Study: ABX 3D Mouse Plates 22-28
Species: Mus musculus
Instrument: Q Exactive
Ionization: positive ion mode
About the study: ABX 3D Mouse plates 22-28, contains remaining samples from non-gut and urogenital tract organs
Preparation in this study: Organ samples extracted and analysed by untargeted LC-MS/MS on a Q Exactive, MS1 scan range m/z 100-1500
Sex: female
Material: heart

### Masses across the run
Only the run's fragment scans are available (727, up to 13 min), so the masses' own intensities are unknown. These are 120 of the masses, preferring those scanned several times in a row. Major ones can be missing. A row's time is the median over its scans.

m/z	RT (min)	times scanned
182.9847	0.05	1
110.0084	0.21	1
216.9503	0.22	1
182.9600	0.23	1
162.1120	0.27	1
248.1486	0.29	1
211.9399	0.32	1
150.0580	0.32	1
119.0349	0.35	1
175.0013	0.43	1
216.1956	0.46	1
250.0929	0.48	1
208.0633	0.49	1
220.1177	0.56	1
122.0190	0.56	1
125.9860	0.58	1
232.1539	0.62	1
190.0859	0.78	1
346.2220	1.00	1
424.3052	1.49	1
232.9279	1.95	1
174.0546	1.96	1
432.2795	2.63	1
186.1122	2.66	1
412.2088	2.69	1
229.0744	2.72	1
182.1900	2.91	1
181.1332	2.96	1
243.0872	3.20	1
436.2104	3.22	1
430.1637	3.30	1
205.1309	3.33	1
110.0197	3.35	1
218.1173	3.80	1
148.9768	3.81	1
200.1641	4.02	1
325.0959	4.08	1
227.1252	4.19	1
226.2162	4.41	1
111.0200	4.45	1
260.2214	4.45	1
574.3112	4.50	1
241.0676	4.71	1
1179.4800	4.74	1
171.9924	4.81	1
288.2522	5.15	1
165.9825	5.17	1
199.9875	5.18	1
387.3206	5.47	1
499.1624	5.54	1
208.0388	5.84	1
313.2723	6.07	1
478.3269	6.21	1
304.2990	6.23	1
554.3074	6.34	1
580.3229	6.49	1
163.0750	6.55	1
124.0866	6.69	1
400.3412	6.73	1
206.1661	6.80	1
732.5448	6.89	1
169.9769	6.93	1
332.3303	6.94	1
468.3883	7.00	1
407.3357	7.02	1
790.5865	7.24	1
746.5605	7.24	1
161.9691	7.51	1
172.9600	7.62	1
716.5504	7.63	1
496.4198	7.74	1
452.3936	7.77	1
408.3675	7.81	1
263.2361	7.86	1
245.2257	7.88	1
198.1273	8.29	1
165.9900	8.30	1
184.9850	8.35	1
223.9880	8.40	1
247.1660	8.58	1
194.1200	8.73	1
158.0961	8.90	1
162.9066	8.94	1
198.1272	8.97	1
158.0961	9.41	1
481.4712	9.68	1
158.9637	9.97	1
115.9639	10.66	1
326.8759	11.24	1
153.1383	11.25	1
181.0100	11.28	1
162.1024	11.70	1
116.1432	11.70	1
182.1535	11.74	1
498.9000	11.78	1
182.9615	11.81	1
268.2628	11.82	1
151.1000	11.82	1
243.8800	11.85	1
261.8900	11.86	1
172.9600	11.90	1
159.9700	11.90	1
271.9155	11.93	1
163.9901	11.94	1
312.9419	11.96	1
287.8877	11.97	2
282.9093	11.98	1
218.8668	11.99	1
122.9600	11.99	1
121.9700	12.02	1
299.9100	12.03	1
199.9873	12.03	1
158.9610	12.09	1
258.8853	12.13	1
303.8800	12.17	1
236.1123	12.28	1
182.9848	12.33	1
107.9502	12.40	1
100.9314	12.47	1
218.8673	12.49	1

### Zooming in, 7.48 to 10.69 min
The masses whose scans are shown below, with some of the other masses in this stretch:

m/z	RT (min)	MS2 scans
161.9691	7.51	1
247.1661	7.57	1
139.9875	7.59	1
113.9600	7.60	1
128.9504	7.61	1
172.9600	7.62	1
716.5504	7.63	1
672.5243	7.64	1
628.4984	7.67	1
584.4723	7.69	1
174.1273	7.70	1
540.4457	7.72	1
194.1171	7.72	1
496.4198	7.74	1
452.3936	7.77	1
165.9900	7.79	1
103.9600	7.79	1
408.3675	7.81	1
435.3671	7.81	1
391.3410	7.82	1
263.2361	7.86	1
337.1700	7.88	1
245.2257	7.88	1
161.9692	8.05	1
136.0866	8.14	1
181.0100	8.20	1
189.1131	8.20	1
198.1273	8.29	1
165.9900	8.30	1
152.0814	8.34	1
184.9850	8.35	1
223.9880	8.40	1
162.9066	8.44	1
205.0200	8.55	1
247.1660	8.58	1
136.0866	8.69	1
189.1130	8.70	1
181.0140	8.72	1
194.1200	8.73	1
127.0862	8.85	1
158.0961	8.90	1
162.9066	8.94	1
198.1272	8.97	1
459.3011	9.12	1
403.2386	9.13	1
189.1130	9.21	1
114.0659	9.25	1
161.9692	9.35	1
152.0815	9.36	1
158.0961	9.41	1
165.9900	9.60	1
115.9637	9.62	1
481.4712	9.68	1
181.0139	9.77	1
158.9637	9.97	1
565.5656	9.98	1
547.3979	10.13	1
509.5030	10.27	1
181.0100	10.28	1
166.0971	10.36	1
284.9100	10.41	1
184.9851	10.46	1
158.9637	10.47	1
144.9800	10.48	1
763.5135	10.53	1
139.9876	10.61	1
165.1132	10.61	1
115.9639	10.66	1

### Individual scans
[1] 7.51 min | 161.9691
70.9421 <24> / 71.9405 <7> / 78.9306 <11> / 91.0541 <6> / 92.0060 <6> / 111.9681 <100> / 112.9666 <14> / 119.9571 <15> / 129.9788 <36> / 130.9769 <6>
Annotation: Reads as inorganic or metal-containing ion.

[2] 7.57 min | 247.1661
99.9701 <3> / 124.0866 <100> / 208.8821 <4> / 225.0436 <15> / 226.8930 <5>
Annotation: Best ion formula, uncertain: C12H19N6+. A better scan would help confirm this.
Peak assignments: m/z 124.0866 C6H10N3+ (C6H9N3 lost)

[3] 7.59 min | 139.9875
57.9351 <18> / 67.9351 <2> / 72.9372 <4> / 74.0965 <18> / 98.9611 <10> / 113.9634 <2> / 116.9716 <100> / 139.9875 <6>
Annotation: Reads as inorganic or metal-containing ion. A better scan would help confirm this.

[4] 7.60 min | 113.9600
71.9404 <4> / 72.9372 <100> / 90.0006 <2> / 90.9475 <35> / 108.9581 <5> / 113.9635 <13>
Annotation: Reads as inorganic or metal-containing ion.

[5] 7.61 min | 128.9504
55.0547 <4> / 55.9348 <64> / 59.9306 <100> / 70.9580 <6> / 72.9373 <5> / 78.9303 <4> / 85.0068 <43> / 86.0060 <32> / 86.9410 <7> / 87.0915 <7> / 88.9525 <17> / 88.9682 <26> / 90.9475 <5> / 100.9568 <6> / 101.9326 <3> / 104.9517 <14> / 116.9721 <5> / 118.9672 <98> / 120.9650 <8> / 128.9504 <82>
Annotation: Reads as inorganic or metal-containing ion.

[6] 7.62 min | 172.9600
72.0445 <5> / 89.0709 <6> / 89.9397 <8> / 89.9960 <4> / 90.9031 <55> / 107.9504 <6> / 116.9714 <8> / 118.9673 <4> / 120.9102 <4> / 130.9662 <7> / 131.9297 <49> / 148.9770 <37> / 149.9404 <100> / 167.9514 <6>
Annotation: Reads as inorganic or metal-containing ion.

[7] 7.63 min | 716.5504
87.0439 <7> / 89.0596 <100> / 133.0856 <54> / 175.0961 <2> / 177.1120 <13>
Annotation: Ion C36H78NO12+, likely [M+NH4]+ of C36H74O12; structure open.
Ranked candidates for C36H74O12 [M+NH4]+: 0.46 CCCCCCCCCCCCCCOCCOCCOCCOCCOCCOCCOCCOCCOCCOCCOCCO | 0.54 other
Peak assignments: m/z 87.0439 C4H7O2+ | m/z 89.0596 C4H9O2+ | m/z 133.0856 C6H13O3+ | m/z 177.1120 C8H17O4+

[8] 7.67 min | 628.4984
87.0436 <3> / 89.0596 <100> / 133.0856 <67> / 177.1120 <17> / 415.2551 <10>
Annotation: [M+NH4]+ of C32H66O10; a weak lead is CCCCCCCCCCCCCCOCCOCCOCCOCCOCCOCCOCCOCCOCCO or something close to it.
Peak assignments: m/z 89.0596 C4H9O2+ | m/z 133.0856 C6H13O3+ | m/z 177.1120 C8H17O4+

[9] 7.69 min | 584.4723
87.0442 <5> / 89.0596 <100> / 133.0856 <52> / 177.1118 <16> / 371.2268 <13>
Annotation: [M+NH4]+ of C30H62O9; a weak lead is CCCCCCCCCCCCCCOCCOCCOCCOCCOCCOCCOCCOCCO or something close to it. Likely class: Organooxygen compounds.
Peak assignments: m/z 87.0442 C4H7O2+ | m/z 89.0596 C4H9O2+ | m/z 133.0856 C6H13O3+ | m/z 177.1118 C8H17O4+ | m/z 371.2268 C16H35O9+

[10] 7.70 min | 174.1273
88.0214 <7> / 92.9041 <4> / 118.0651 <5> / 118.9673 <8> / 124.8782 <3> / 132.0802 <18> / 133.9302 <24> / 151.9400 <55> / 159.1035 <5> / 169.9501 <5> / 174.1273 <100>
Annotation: The ion is C12H16N+. A better scan would help confirm this.

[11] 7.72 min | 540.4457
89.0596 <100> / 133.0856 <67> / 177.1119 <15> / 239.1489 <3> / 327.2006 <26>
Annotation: [M+NH4]+ of C28H58O8; a weak lead is CCCCCCCCCCCCCCOCCOCCOCCOCCOCCOCCOCCO or something close to it.
Peak assignments: m/z 327.2006 C14H31O8+

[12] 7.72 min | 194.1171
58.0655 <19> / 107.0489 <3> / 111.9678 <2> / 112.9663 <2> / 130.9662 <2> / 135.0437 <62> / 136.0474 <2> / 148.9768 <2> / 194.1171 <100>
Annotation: [M]+ of C11H16NO2; best candidate, uncertain: (4-carboxyphenyl)methyl-trimethylazanium, C[N+](C)(C)Cc1ccc(C(=O)O)cc1.
Ranked candidates for C11H16NO2 [M]+: 0.57 (4-carboxyphenyl)methyl-trimethylazanium, C[N+](C)(C)Cc1ccc(C(=O)O)cc1 | 0.06 (3-carboxyphenyl)methyl-trimethylazanium, C[N+](C)(C)Cc1cccc(C(=O)O)c1 | 0.37 other
Peak assignments: m/z 58.0655 C3H8N+ (C8H8O2 lost) | m/z 107.0489 C7H7O+ (C4H9NO lost) | m/z 135.0437 C8H7O2+ (C3H9N lost) | m/z 194.1171 C11H16NO2+ (precursor)

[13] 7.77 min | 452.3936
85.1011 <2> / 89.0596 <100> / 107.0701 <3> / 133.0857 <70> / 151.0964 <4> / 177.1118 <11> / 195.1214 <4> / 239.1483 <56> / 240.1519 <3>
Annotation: [M+NH4]+ of C24H50O6; probably CCCCCCCCCCCCCCOCCOCCOCCOCCOCCO or a near isomer.
Peak assignments: m/z 239.1483 C10H23O6+

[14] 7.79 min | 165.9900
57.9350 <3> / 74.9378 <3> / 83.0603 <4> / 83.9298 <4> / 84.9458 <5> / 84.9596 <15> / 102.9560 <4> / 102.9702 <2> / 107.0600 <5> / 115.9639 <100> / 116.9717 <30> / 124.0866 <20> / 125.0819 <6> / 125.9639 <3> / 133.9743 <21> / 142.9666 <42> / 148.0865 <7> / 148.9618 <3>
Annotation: Reads as inorganic or metal-containing ion.

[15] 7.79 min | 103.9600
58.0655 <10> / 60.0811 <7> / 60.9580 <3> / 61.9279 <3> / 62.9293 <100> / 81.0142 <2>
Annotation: Reads as inorganic or metal-containing ion.

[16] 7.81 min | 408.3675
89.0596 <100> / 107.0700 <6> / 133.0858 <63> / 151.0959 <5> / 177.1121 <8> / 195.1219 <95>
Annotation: [M+NH4]+ of C22H46O5; a weak lead is 2-[2-[2-(2-tetradecoxyethoxy)ethoxy]ethoxy]ethanol, CCCCCCCCCCCCCCOCCOCCOCCOCCO or something close to it. Likely class: Organooxygen compounds.
Peak assignments: m/z 107.0700 C4H11O3+ | m/z 151.0959 C6H15O4+ | m/z 195.1219 C8H19O5+

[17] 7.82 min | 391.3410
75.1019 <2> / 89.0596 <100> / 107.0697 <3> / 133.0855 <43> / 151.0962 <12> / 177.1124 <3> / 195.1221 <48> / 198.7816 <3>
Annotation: Comes out with scan 16, and the two masses fit one molecule, C22H46O5, as [M+NH4]+ there and [M+H]+ here. [M+H]+ of C22H46O5; probably 2-[2-[2-(2-tetradecoxyethoxy)ethoxy]ethoxy]ethanol, CCCCCCCCCCCCCCOCCOCCOCCOCCO or a near isomer.
Peak assignments: m/z 151.0962 C6H15O4+ | m/z 195.1221 C8H19O5+ (C14H28 lost)

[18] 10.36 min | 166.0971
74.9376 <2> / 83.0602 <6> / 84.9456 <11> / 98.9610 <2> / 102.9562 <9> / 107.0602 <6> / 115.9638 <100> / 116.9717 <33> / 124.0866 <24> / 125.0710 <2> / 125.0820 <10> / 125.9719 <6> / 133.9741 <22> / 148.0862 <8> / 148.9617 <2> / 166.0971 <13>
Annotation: The ion is C8H12N3O+. A better scan would help confirm this. Much of the strong signal is not assigned to this ion.

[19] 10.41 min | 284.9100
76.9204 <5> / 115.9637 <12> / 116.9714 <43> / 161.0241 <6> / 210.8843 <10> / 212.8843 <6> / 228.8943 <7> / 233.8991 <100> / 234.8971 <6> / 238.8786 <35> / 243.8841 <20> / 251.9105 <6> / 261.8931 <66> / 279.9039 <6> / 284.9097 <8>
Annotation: Reads as inorganic or metal-containing ion.

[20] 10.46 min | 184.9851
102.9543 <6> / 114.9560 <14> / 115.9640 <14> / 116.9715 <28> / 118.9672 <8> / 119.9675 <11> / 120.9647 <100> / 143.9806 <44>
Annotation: Reads as inorganic or metal-containing ion.

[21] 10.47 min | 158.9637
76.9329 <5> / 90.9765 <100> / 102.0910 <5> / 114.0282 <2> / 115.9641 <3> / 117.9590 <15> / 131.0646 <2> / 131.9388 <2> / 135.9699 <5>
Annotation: Reads as salt cluster ion.

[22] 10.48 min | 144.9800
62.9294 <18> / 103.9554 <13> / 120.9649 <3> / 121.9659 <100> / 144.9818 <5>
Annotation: Reads as inorganic or metal-containing ion. A better scan would help confirm this.

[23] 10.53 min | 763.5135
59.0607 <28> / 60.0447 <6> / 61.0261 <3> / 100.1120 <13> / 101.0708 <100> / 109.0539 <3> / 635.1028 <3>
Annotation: Fragments with one fitting formula: 101.0708 C4H9N2O+, 100.1120 C6H14N+, 60.0447 C2H6NO+, 59.0607 C2H7N2+. No formula scored well. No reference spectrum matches.

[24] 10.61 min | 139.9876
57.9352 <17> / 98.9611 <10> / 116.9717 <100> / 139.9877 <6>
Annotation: Reads as inorganic or metal-containing ion.

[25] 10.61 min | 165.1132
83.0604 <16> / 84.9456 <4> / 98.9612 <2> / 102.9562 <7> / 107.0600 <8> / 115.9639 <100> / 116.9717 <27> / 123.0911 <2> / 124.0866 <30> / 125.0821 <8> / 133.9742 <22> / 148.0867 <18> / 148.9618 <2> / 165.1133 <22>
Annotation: Best ion formula, uncertain: C8H13N4+. A better scan would help confirm this. Much of the strong signal is not assigned to this ion.

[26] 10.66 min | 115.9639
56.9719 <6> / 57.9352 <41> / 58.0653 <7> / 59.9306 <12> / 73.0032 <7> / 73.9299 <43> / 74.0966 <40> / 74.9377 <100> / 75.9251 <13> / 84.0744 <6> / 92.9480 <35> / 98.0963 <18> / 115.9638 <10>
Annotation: Reads as inorganic or metal-containing ion.

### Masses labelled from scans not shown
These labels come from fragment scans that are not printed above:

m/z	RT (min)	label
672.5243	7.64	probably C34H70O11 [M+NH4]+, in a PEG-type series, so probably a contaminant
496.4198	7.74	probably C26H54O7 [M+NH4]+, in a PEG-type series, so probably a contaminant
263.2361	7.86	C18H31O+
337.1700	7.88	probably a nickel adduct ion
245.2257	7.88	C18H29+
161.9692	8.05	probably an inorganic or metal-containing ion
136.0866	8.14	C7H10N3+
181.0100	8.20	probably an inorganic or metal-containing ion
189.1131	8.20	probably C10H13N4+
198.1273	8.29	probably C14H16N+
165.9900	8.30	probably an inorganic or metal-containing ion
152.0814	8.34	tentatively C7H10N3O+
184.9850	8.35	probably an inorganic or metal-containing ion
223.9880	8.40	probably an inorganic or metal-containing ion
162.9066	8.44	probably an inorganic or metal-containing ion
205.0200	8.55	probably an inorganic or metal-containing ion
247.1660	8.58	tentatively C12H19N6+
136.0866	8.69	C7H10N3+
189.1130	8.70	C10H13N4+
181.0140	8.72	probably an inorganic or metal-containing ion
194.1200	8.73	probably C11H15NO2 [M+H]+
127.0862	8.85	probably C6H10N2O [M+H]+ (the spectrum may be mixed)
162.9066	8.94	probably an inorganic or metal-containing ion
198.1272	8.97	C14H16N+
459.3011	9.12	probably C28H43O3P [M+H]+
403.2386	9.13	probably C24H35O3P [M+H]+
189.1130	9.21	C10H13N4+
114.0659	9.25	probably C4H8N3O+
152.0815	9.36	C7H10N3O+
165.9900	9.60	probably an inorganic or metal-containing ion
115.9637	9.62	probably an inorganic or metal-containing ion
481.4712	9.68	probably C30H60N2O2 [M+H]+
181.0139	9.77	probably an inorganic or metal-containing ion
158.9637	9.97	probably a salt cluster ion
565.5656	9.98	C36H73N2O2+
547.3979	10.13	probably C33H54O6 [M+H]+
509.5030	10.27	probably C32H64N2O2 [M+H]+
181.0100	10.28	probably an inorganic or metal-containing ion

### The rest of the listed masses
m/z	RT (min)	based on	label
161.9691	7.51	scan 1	probably an inorganic or metal-containing ion
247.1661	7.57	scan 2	tentatively C12H19N6+
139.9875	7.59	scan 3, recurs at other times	probably an inorganic or metal-containing ion (perhaps background, or a peak's tail)
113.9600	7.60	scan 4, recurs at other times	probably an inorganic or metal-containing ion (perhaps background, or a peak's tail)
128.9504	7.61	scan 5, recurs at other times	probably an inorganic or metal-containing ion (perhaps background, or a peak's tail)
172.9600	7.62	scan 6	probably an inorganic or metal-containing ion
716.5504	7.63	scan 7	probably C36H74O12 [M+NH4]+, in a PEG-type series, so probably a contaminant
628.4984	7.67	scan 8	tentatively CCCCCCCCCCCCCCOCCOCCOCCOCCOCCOCCOCCOCCOCCO or an isomer, C32H66O10 [M+NH4]+, usually a lab contaminant
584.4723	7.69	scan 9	tentatively CCCCCCCCCCCCCCOCCOCCOCCOCCOCCOCCOCCOCCO or an isomer, C30H62O9 [M+NH4]+, usually a lab contaminant
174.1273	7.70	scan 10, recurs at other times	probably C12H16N+ (perhaps background, or a peak's tail)
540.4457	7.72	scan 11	tentatively CCCCCCCCCCCCCCOCCOCCOCCOCCOCCOCCOCCO or an isomer, C28H58O8 [M+NH4]+, usually a lab contaminant
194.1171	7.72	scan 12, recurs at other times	tentatively (4-carboxyphenyl)methyl-trimethylazanium, C11H16NO2 [M]+, usually a lab contaminant (perhaps background, or a peak's tail)
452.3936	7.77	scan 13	likely CCCCCCCCCCCCCCOCCOCCOCCOCCOCCO or an isomer, C24H50O6 [M+NH4]+, usually a lab contaminant
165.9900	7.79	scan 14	probably an inorganic or metal-containing ion
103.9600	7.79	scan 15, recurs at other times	probably an inorganic or metal-containing ion (perhaps background, or a peak's tail)
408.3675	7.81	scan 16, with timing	probably [M+NH4]+ of the molecule that gives 391.3410 (C22H46O5), usually a lab contaminant
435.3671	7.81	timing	probably [M+H]+ of the molecule that gives 452.3936 (likely CCCCCCCCCCCCCCOCCOCCOCCOCCOCCO or an isomer), usually a lab contaminant
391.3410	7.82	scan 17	likely 2-[2-[2-(2-tetradecoxyethoxy)ethoxy]ethoxy]ethanol or an isomer, C22H46O5 [M+H]+, usually a lab contaminant
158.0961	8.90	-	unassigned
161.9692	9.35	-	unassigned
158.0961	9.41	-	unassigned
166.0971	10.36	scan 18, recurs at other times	probably C8H12N3O+ (the spectrum may be mixed) (perhaps background, or a peak's tail)
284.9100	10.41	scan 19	probably an inorganic or metal-containing ion
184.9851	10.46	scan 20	probably an inorganic or metal-containing ion
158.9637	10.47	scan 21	probably a salt cluster ion
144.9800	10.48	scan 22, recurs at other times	probably an inorganic or metal-containing ion (perhaps background, or a peak's tail)
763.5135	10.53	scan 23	unassigned
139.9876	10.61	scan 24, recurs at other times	probably an inorganic or metal-containing ion (perhaps background, or a peak's tail)
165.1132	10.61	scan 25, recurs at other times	tentatively C8H13N4+ (the spectrum may be mixed) (perhaps background, or a peak's tail)
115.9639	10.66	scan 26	probably an inorganic or metal-containing ion

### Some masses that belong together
- At 7.77 min, 2 masses probably come from one molecule, likely CCCCCCCCCCCCCCOCCOCCOCCOCCOCCO or an isomer (C24H50O6), usually a lab contaminant: 452.3936 [M+NH4]+ and 435.3671 [M+H]+.
- At 7.82 min, 2 masses probably come from one molecule, likely 2-[2-[2-(2-tetradecoxyethoxy)ethoxy]ethoxy]ethanol or an isomer (C22H46O5), usually a lab contaminant: 391.3410 [M+H]+ and 408.3675 [M+NH4]+.